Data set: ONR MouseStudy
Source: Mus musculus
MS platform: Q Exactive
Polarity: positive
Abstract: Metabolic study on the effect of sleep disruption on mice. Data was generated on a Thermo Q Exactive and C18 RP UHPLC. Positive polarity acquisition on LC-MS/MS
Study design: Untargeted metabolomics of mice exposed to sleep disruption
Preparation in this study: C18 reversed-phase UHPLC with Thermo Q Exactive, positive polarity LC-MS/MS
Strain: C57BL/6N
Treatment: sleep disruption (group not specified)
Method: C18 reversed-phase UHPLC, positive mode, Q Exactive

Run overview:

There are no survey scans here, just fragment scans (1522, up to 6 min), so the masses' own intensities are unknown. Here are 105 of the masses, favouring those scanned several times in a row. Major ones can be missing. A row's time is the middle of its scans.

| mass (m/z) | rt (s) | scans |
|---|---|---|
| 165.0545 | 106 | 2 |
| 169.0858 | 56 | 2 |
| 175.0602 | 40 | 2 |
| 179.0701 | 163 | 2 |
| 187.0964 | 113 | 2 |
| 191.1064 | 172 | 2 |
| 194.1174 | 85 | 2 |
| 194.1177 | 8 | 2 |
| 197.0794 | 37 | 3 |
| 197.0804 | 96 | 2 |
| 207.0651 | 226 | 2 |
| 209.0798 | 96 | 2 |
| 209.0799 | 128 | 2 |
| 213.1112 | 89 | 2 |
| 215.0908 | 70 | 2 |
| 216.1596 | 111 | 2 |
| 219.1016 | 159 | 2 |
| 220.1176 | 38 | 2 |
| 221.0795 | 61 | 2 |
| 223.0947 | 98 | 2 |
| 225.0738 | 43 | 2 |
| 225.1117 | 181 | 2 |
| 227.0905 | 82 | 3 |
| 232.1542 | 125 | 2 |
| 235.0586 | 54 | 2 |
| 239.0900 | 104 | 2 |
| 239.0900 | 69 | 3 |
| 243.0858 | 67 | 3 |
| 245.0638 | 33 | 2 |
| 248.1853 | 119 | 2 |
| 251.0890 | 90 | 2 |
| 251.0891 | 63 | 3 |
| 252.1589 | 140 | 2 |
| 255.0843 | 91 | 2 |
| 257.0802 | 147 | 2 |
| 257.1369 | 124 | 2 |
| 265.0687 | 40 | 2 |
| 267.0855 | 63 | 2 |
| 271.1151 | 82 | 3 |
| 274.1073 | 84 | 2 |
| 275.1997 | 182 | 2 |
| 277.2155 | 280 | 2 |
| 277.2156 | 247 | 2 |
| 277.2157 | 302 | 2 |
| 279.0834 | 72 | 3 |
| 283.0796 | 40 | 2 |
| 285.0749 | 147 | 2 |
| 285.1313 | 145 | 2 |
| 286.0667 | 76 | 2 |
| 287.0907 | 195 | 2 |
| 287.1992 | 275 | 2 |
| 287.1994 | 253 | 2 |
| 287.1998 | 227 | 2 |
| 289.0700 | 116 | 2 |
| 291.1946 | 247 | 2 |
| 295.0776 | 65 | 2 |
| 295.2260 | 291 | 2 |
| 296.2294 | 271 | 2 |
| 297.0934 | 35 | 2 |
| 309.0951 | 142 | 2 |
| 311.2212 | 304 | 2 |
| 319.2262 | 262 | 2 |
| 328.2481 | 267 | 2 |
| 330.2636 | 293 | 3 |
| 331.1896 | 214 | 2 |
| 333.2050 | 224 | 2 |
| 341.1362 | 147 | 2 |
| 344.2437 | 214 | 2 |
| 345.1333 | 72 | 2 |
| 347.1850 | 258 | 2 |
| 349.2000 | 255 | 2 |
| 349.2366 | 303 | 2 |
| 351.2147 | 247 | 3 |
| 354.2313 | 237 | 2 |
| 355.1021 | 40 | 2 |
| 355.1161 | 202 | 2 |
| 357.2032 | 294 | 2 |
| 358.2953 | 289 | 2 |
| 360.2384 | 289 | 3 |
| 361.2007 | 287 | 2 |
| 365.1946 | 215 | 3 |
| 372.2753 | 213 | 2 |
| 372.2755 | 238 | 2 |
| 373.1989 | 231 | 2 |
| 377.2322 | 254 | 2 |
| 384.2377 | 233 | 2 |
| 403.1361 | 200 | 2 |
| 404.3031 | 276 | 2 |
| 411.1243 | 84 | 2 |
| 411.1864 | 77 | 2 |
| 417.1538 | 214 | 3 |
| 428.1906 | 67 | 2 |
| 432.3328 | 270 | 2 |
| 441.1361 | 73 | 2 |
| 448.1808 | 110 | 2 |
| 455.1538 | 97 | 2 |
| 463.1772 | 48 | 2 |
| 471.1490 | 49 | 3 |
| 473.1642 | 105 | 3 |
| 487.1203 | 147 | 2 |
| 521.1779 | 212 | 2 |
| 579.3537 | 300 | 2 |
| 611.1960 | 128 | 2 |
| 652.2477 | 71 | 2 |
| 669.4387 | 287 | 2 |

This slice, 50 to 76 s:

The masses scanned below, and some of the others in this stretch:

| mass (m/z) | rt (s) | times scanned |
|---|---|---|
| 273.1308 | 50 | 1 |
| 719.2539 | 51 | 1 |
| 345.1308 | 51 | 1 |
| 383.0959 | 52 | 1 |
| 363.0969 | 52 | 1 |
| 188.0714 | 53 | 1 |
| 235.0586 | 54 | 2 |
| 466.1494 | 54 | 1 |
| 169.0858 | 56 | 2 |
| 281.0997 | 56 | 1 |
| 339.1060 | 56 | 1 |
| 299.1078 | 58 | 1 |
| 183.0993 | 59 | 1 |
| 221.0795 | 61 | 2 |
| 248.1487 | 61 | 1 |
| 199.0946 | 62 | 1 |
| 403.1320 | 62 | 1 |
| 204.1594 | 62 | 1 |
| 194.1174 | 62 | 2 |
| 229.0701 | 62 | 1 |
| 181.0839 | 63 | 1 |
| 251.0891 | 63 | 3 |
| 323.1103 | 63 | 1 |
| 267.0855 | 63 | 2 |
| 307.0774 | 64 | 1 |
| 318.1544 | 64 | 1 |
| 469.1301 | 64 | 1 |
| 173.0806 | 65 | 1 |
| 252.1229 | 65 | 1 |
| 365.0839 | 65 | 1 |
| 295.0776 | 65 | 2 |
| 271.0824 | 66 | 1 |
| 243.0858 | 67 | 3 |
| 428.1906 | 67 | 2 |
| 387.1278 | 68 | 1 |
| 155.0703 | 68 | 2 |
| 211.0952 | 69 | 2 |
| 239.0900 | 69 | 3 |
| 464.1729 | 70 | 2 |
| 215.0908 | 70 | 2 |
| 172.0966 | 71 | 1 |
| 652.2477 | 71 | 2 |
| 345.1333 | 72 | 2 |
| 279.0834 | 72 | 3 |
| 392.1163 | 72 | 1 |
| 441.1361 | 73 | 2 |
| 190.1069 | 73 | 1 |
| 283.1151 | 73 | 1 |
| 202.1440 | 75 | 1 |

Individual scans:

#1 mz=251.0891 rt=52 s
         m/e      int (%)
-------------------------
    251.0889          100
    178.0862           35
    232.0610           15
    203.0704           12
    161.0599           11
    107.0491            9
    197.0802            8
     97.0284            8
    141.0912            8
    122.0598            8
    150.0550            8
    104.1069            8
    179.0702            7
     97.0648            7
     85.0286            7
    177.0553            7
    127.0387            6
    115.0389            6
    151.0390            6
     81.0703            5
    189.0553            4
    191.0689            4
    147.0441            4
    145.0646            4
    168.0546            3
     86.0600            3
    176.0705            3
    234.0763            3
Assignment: Ion C11H16NaO5+, likely [M+Na]+ of C11H16O5; structure open. Another ion of the same compound would help confirm this.
Assigned peaks:
- 81.0703 C6H9+
- 85.0286 C4H5O2+
- 97.0284 C5H5O2+
- 97.0648 C6H9O+
- 107.0491 C7H7O+
- 115.0389 C5H7O3+
- 127.0387 C6H7O3+
- 141.0912 C8H13O2+
- 145.0646 C10H9O+
- 147.0441 C9H7O2+
- 151.0390 C8H7O3+
- 161.0599 C10H9O2+
- 177.0553 C10H9O3+
- 179.0702 C10H11O3+
- 191.0689 C9H12NaO3+ loss of C2H4O2
- 197.0802 C10H13O4+ loss of CH3NaO
- 251.0889 precursor

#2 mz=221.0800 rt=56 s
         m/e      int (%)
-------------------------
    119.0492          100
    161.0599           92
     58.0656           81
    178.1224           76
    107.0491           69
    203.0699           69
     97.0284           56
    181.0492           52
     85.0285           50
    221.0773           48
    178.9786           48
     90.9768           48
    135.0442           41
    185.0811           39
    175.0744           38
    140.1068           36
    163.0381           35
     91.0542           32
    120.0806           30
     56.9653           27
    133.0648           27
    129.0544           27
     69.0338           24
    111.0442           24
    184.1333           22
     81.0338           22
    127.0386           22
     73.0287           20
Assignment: Neutral losses: H2O to 203.0699, CH2O2 to 175.0744, C2H4O2 to 161.0599. Low-mass fragments fit 111.0442 C6H7O2+, 91.0542 C7H7+, 85.0285 C4H5O2+, 81.0338 C5H5O+, 73.0287 C3H5O2+, 69.0338 C4H5O+, 58.0656 C3H8N+. Often a marker: 91.0542 (benzyl or tropylium); isomers are possible.

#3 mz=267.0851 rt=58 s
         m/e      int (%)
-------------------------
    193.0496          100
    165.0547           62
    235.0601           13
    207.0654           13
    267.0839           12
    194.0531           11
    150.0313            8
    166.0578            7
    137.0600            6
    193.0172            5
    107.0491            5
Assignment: Tentative composition C13H15O6+.
Assigned peaks:
- 107.0491 C7H7O+
- 137.0600 C8H9O2+
- 165.0547 C9H9O3+
- 193.0496 C10H9O4+ loss of C3H6O2
- 207.0654 C11H11O4+ loss of C2H4O2
- 235.0601 C12H11O5+ loss of CH4O
- 267.0839 precursor

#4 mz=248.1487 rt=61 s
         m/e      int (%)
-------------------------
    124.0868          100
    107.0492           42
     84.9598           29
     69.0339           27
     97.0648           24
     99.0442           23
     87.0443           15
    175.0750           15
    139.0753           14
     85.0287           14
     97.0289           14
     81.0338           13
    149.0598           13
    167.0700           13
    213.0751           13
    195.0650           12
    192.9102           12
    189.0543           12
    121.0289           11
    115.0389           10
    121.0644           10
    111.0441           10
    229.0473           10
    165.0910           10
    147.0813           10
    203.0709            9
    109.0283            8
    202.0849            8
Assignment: Tentative composition C11H22NO5+. A better scan would help confirm this.
Assigned peaks:
- 69.0339 C4H5O+
- 81.0338 C5H5O+
- 85.0287 C4H5O2+
- 87.0443 C4H7O2+
- 97.0289 C5H5O2+
- 97.0648 C6H9O+
- 99.0442 C5H7O2+
- 107.0492 C7H7O+
- 109.0283 C6H5O2+
- 111.0441 C6H7O2+
- 115.0389 C5H7O3+
- 121.0289 C7H5O2+
- 121.0644 C8H9O+
- 139.0753 C8H11O2+
- 147.0813 C10H11O+
- 149.0598 C9H9O2+
- 165.0910 C10H13O2+
- 167.0700 C9H11O3+

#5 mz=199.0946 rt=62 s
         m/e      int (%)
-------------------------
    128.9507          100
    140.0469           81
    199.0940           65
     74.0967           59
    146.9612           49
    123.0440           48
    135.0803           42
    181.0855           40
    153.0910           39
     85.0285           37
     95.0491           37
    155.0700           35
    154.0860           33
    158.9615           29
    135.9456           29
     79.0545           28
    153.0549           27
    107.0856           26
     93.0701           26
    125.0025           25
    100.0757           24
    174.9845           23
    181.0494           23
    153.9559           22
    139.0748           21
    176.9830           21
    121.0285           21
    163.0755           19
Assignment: Tentative composition C8H16NaO4+. Another ion of the same compound would help confirm this. Much of the strong signal is not assigned to this ion.

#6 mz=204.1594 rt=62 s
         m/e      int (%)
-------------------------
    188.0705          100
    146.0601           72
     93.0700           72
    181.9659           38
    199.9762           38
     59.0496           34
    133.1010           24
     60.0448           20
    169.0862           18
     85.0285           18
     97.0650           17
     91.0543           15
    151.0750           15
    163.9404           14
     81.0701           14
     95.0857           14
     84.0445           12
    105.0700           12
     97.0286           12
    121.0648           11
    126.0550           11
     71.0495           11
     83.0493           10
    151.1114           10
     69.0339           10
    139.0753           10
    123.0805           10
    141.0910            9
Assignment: The ion is C10H22NO3+.

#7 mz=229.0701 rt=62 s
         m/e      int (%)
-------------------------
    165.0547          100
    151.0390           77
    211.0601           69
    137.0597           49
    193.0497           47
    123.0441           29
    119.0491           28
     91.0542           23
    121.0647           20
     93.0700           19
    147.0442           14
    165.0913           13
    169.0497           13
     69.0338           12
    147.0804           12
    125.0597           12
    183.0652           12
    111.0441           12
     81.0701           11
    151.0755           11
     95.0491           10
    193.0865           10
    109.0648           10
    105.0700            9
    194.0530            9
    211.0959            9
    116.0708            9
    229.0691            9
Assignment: The ion is C10H13O6+.
Assigned peaks:
- 69.0338 C4H5O+
- 81.0701 C6H9+
- 91.0542 C7H7+
- 93.0700 C7H9+
- 95.0491 C6H7O+
- 105.0700 C8H9+
- 109.0648 C7H9O+
- 111.0441 C6H7O2+
- 119.0491 C8H7O+
- 121.0647 C8H9O+
- 123.0441 C7H7O2+
- 125.0597 C7H9O2+
- 137.0597 C8H9O2+ loss of C2H4O4
- 147.0442 C9H7O2+
- 151.0390 C8H7O3+ loss of C2H6O3
- 151.0755 C9H11O2+ loss of CH2O4
- 165.0547 C9H9O3+ loss of CH2O2 + H2O
- 169.0497 C8H9O4+ loss of C2H4O2
- 183.0652 C9H11O4+ loss of CH2O2
- 193.0497 C10H9O4+ loss of 2 H2O
- 211.0601 C10H11O5+ loss of H2O
- 229.0691 precursor

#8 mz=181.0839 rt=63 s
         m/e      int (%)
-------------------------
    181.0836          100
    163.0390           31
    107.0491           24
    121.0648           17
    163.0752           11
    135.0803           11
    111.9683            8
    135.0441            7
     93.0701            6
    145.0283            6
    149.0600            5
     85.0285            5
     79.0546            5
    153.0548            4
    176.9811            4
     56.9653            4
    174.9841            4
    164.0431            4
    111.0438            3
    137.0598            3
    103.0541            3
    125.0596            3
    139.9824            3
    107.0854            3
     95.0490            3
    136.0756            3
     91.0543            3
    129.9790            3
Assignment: Tentative composition C8H14NaO3+.

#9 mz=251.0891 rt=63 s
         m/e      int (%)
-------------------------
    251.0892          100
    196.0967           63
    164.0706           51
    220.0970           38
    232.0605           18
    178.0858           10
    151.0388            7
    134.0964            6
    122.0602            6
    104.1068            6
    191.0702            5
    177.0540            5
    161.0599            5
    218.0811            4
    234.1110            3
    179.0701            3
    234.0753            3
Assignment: Tentative composition C11H16NaO5+. Another ion of the same compound would help confirm this. Much of the strong signal is not assigned to this ion.

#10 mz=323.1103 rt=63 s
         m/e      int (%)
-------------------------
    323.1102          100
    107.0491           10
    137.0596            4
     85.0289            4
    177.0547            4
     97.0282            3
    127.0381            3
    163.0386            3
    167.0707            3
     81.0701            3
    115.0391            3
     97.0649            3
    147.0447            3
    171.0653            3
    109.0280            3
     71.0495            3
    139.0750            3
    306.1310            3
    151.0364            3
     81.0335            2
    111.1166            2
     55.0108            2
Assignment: [M+Na]+ of C14H20O7; a weak lead is Salidroside, OCC1OC(OCCc2ccc(O)cc2)C(O)C(O)C1O or something close to it. Another ion of the same compound would help confirm this.
Assigned peaks:
- 71.0495 C4H7O+
- 81.0335 C5H5O+
- 81.0701 C6H9+
- 85.0289 C4H5O2+
- 97.0282 C5H5O2+
- 97.0649 C6H9O+
- 107.0491 C7H7O+
- 109.0280 C6H5O2+
- 111.1166 C8H15+
- 115.0391 C5H7O3+
- 127.0381 C6H7O3+
- 137.0596 C8H9O2+
- 139.0750 C8H11O2+
- 147.0447 C9H7O2+
- 151.0364 C6H8NaO3+
- 163.0386 C9H7O3+
- 167.0707 C9H11O3+
- 171.0653 C8H11O4+
- 177.0547 C10H9O3+
- 323.1102 precursor

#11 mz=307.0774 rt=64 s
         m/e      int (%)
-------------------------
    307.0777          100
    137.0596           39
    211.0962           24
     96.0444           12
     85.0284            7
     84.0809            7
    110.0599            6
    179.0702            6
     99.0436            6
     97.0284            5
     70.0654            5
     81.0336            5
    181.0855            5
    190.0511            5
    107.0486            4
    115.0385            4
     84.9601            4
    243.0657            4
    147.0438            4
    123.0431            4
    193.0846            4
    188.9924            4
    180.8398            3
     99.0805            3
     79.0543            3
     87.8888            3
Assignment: Candidate ion formulas, none certain: C11H19N2O4S2+ 0.16. Low-mass fragments fit 115.0385 C5H7O3+, 85.0284 C4H5O2+, 84.0809 C5H10N+, 79.0543 C6H7+, 70.0654 C4H8N+. Often a marker: 84.0809 (lysine or pipecolate immonium); isomers are possible.

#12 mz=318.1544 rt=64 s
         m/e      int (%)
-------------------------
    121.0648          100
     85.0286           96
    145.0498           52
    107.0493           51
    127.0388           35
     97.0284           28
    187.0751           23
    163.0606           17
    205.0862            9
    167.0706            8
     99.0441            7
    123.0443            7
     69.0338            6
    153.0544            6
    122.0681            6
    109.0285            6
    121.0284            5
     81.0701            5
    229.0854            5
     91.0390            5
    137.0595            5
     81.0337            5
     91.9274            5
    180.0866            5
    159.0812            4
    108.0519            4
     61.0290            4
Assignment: Elutes with scan 10, and the two masses fit one molecule, C14H20O7, as [M+Na]+ there and [M+NH4]+ here. [M+NH4]+ of C14H20O7; a weak lead is Salidroside, OCC1OC(OCCc2ccc(O)cc2)C(O)C(O)C1O or something close to it. Class: Organooxygen compounds.
Assigned peaks:
- 61.0290 C2H5O2+
- 69.0338 C4H5O+
- 81.0337 C5H5O+
- 81.0701 C6H9+
- 85.0286 C4H5O2+
- 91.0390 C3H7O3+
- 97.0284 C5H5O2+
- 99.0441 C5H7O2+
- 107.0493 C7H7O+
- 109.0285 C6H5O2+
- 121.0284 C7H5O2+
- 121.0648 C8H9O+
- 123.0443 C7H7O2+
- 127.0388 C6H7O3+
- 137.0595 C8H9O2+
- 145.0498 C6H9O4+
- 153.0544 C8H9O3+
- 159.0812 C11H11O+
- 163.0606 C6H11O5+
- 167.0706 C9H11O3+
- 180.0866 C6H14NO5+
- 187.0751 C12H11O2+
- 205.0862 C12H13O3+
- 229.0854 C14H13O3+

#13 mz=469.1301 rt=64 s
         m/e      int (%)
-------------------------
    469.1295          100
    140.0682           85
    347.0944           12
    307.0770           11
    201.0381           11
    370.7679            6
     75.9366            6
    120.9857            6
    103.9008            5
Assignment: Tentative composition C19H26NaO12+. Another ion of the same compound would help confirm this.

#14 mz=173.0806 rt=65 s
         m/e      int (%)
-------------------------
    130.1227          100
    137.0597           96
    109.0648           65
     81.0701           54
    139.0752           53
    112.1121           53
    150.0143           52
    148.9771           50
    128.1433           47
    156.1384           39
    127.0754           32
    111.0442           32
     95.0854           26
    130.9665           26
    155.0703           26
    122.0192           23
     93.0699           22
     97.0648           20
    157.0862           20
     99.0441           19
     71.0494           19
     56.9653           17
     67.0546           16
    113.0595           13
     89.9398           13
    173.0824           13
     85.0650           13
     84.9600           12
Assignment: The ion is C8H13O4+.

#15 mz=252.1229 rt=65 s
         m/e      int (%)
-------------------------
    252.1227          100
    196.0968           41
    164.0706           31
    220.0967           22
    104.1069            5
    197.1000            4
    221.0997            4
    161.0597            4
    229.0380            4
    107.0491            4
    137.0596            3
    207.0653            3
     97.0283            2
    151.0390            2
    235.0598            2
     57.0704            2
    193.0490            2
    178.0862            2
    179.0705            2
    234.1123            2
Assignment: Ion C13H18NO4+, likely [M+H]+ of C13H17NO4; structure open.
Assigned peaks:
- 57.0704 C4H9+
- 97.0283 C5H5O2+
- 104.1069 C5H14NO+
- 107.0491 C7H7O+
- 137.0596 C8H9O2+
- 151.0390 C8H7O3+
- 161.0597 C10H9O2+ loss of C3H9NO2
- 164.0706 C9H10NO2+ loss of C4H8O2
- 178.0862 C10H12NO2+ loss of C3H6O2
- 179.0705 C10H11O3+ loss of C3H7NO
- 193.0490 C10H9O4+ loss of C3H9N
- 196.0968 C10H14NO3+ loss of C3H4O
- 207.0653 C11H11O4+ loss of C2H7N
- 220.0967 C12H14NO3+ loss of CH4O
- 234.1123 C13H16NO3+ loss of H2O
- 252.1227 precursor

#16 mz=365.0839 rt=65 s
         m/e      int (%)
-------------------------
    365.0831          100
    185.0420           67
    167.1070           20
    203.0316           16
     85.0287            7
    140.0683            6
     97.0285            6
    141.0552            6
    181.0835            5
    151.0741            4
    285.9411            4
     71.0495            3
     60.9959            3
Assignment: [M+Na]+ of C15H18O9; a weak lead is Caffeic acid hexoside, O=C(C=Cc1ccc(O)c(O)c1)OC1OC(CO)C(O)C(O)C1O or something close to it.
Possible structures for C15H18O9 [M+Na]+ (probability):
- Caffeic acid hexoside, O=C(C=Cc1ccc(O)c(O)c1)OC1OC(CO)C(O)C(O)C1O (0.12)
- Glucocaffeic acid, O=C(O)C=Cc1ccc(OC2OC(CO)C(O)C(O)C2O)c(O)c1 (0.06)
- Caffeic acid 3-glucoside, O=C(O)C=Cc1ccc(O)c(OC2OC(CO)C(O)C(O)C2O)c1 (0.04)
- O=C(O)C(=Cc1ccc(O)cc1)OC1OC(CO)C(O)C(O)C1O (0.04)
- something else (0.74)
Assigned peaks:
- 71.0495 C4H7O+
- 85.0287 C4H5O2+
- 97.0285 C5H5O2+
- 141.0552 C7H9O3+
- 167.1070 C10H15O2+
- 181.0835 C8H14NaO3+
- 185.0420 C6H10NaO5+
- 203.0316 C9H8NaO4+
- 365.0831 precursor

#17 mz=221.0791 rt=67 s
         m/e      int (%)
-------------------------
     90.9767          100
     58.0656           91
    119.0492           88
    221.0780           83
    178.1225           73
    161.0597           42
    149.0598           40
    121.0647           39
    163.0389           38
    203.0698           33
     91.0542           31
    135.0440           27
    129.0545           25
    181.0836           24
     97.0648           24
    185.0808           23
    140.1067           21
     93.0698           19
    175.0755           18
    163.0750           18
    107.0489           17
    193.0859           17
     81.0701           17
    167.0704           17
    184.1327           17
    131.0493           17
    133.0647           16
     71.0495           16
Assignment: Neutral losses: H2O to 203.0698. Low-mass fragments fit 93.0698 C7H9+, 91.0542 C7H7+, 81.0701 C6H9+, 71.0495 C4H7O+, 58.0656 C3H8N+. Often a marker: 91.0542 (benzyl or tropylium); isomers are possible.

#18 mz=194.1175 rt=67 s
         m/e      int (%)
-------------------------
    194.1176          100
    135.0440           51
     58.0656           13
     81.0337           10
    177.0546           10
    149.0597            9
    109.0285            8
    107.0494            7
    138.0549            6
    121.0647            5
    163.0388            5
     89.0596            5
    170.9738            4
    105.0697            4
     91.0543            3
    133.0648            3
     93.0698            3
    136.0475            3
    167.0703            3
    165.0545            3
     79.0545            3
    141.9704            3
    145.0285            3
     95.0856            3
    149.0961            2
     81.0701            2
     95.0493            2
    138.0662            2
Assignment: The ion is C11H16NO2+.
Assigned peaks:
- 58.0656 C3H8N+
- 79.0545 C6H7+
- 81.0337 C5H5O+
- 81.0701 C6H9+
- 91.0543 C7H7+
- 93.0698 C7H9+
- 95.0493 C6H7O+ loss of C5H9NO
- 95.0856 C7H11+ loss of C4H5NO2
- 105.0697 C8H9+ loss of C3H7NO2
- 107.0494 C7H7O+ loss of C4H9NO
- 109.0285 C6H5O2+ loss of C5H11N
- 121.0647 C8H9O+ loss of C3H7NO
- 133.0648 C9H9O+ loss of C2H7NO
- 135.0440 C8H7O2+ loss of C3H9N
- 138.0549 C7H8NO2+ loss of C4H8
- 149.0597 C9H9O2+ loss of C2H7N
- 149.0961 C10H13O+ loss of CH3NO
- 194.1176 precursor

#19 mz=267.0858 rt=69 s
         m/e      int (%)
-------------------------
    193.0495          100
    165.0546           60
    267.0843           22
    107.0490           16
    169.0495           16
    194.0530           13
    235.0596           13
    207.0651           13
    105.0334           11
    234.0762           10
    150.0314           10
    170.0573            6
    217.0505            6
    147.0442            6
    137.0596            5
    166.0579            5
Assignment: Ion C13H15O6+, likely [M+H]+ of C13H14O6; structure open.
Possible structures for C13H14O6 [M+H]+ (probability):
- COC(=O)CC1OC(=O)c2c(OC)cc(OC)cc21 (0.08)
- COC(=O)CC1OC(=O)c2c1ccc(OC)c2OC (in silico) (0.06)
- something else (0.86)
Assigned peaks:
- 105.0334 C7H5O+
- 107.0490 C7H7O+
- 137.0596 C8H9O2+
- 147.0442 C9H7O2+
- 165.0546 C9H9O3+
- 169.0495 C8H9O4+ loss of C5H6O2
- 193.0495 C10H9O4+ loss of C3H6O2
- 207.0651 C11H11O4+ loss of C2H4O2
- 217.0505 C12H9O4+
- 235.0596 C12H11O5+ loss of CH4O
- 267.0843 precursor

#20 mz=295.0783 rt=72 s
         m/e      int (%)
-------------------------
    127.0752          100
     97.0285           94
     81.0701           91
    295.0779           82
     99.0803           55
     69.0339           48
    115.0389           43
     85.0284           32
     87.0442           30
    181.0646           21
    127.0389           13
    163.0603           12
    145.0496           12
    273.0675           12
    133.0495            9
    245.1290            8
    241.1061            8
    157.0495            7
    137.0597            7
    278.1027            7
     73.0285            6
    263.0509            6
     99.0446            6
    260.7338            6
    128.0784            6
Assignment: Tentative composition C12H16NaO7+. Another ion of the same compound would help confirm this.
Assigned peaks:
- 69.0339 C4H5O+
- 73.0285 C3H5O2+
- 81.0701 C6H9+
- 85.0284 C4H5O2+
- 87.0442 C4H7O2+
- 97.0285 C5H5O2+
- 99.0446 C5H7O2+
- 99.0803 C6H11O+
- 115.0389 C5H7O3+
- 127.0389 C6H7O3+
- 127.0752 C7H11O2+
- 133.0495 C5H9O4+
- 137.0597 C8H9O2+
- 145.0496 C6H9O4+
- 157.0495 C7H9O4+
- 163.0603 C6H11O5+
- 295.0779 precursor

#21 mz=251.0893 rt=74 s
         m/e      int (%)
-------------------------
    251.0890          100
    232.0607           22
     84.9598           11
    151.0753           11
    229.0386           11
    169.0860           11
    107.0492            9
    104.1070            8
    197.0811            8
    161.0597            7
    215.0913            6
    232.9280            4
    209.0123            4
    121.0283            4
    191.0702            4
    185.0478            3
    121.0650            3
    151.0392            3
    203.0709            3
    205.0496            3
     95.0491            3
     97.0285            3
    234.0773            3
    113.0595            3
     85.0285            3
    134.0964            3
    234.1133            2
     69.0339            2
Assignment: Tentative composition C11H16NaO5+. Another ion of the same compound would help confirm this.

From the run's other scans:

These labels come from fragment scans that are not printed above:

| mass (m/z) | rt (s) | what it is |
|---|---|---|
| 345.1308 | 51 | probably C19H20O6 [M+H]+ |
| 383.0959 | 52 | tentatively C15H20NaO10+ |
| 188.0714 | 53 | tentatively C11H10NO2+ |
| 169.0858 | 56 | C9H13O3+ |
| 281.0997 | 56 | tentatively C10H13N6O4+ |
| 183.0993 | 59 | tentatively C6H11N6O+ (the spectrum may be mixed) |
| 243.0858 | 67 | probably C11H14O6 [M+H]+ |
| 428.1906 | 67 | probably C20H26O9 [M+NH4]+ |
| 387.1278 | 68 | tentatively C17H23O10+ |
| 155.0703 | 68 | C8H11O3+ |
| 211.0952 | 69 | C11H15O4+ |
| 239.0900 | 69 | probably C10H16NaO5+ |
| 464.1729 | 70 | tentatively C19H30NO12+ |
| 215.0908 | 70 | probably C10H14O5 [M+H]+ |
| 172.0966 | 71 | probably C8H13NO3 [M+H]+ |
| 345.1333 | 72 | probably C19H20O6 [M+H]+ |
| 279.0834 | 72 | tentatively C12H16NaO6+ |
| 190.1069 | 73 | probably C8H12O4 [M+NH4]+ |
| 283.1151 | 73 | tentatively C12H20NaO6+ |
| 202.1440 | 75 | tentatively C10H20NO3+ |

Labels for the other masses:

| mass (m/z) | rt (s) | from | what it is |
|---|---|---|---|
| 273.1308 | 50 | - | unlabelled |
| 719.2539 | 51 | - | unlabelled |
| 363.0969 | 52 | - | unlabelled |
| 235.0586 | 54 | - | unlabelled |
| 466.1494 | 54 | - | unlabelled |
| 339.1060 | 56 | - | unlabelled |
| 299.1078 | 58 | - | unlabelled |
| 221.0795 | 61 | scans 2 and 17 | unlabelled |
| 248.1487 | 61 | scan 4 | tentatively C11H22NO5+ |
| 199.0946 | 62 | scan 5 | tentatively C8H16NaO4+ (the spectrum may be mixed) |
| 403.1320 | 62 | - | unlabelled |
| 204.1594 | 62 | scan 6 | probably C10H22NO3+ |
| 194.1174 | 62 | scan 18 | C11H16NO2+ |
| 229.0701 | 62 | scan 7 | C10H13O6+ |
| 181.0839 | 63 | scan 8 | tentatively C8H14NaO3+ |
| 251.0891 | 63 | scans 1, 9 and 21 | probably C11H16O5 [M+Na]+ |
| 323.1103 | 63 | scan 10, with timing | probably [M+Na]+ of the molecule that gives 318.1544 (tentatively Salidroside or an isomer) |
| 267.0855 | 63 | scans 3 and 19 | probably C13H14O6 [M+H]+ |
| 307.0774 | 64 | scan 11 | unlabelled |
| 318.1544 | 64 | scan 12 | tentatively Salidroside or an isomer, C14H20O7 [M+NH4]+ |
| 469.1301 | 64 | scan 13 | tentatively C19H26NaO12+ |
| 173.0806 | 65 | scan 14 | probably C8H13O4+ |
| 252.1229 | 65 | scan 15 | probably C13H17NO4 [M+H]+ |
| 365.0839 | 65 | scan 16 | tentatively Caffeic acid hexoside or an isomer, C15H18O9 [M+Na]+ |
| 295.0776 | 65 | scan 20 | tentatively C12H16NaO7+ |
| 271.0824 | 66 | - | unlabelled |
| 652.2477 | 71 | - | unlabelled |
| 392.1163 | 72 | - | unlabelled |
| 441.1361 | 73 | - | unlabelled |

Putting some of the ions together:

- At 64 s, 2 masses probably come from one molecule, tentatively Salidroside or an isomer (C14H20O7): 318.1544 [M+NH4]+ and 323.1103 [M+Na]+.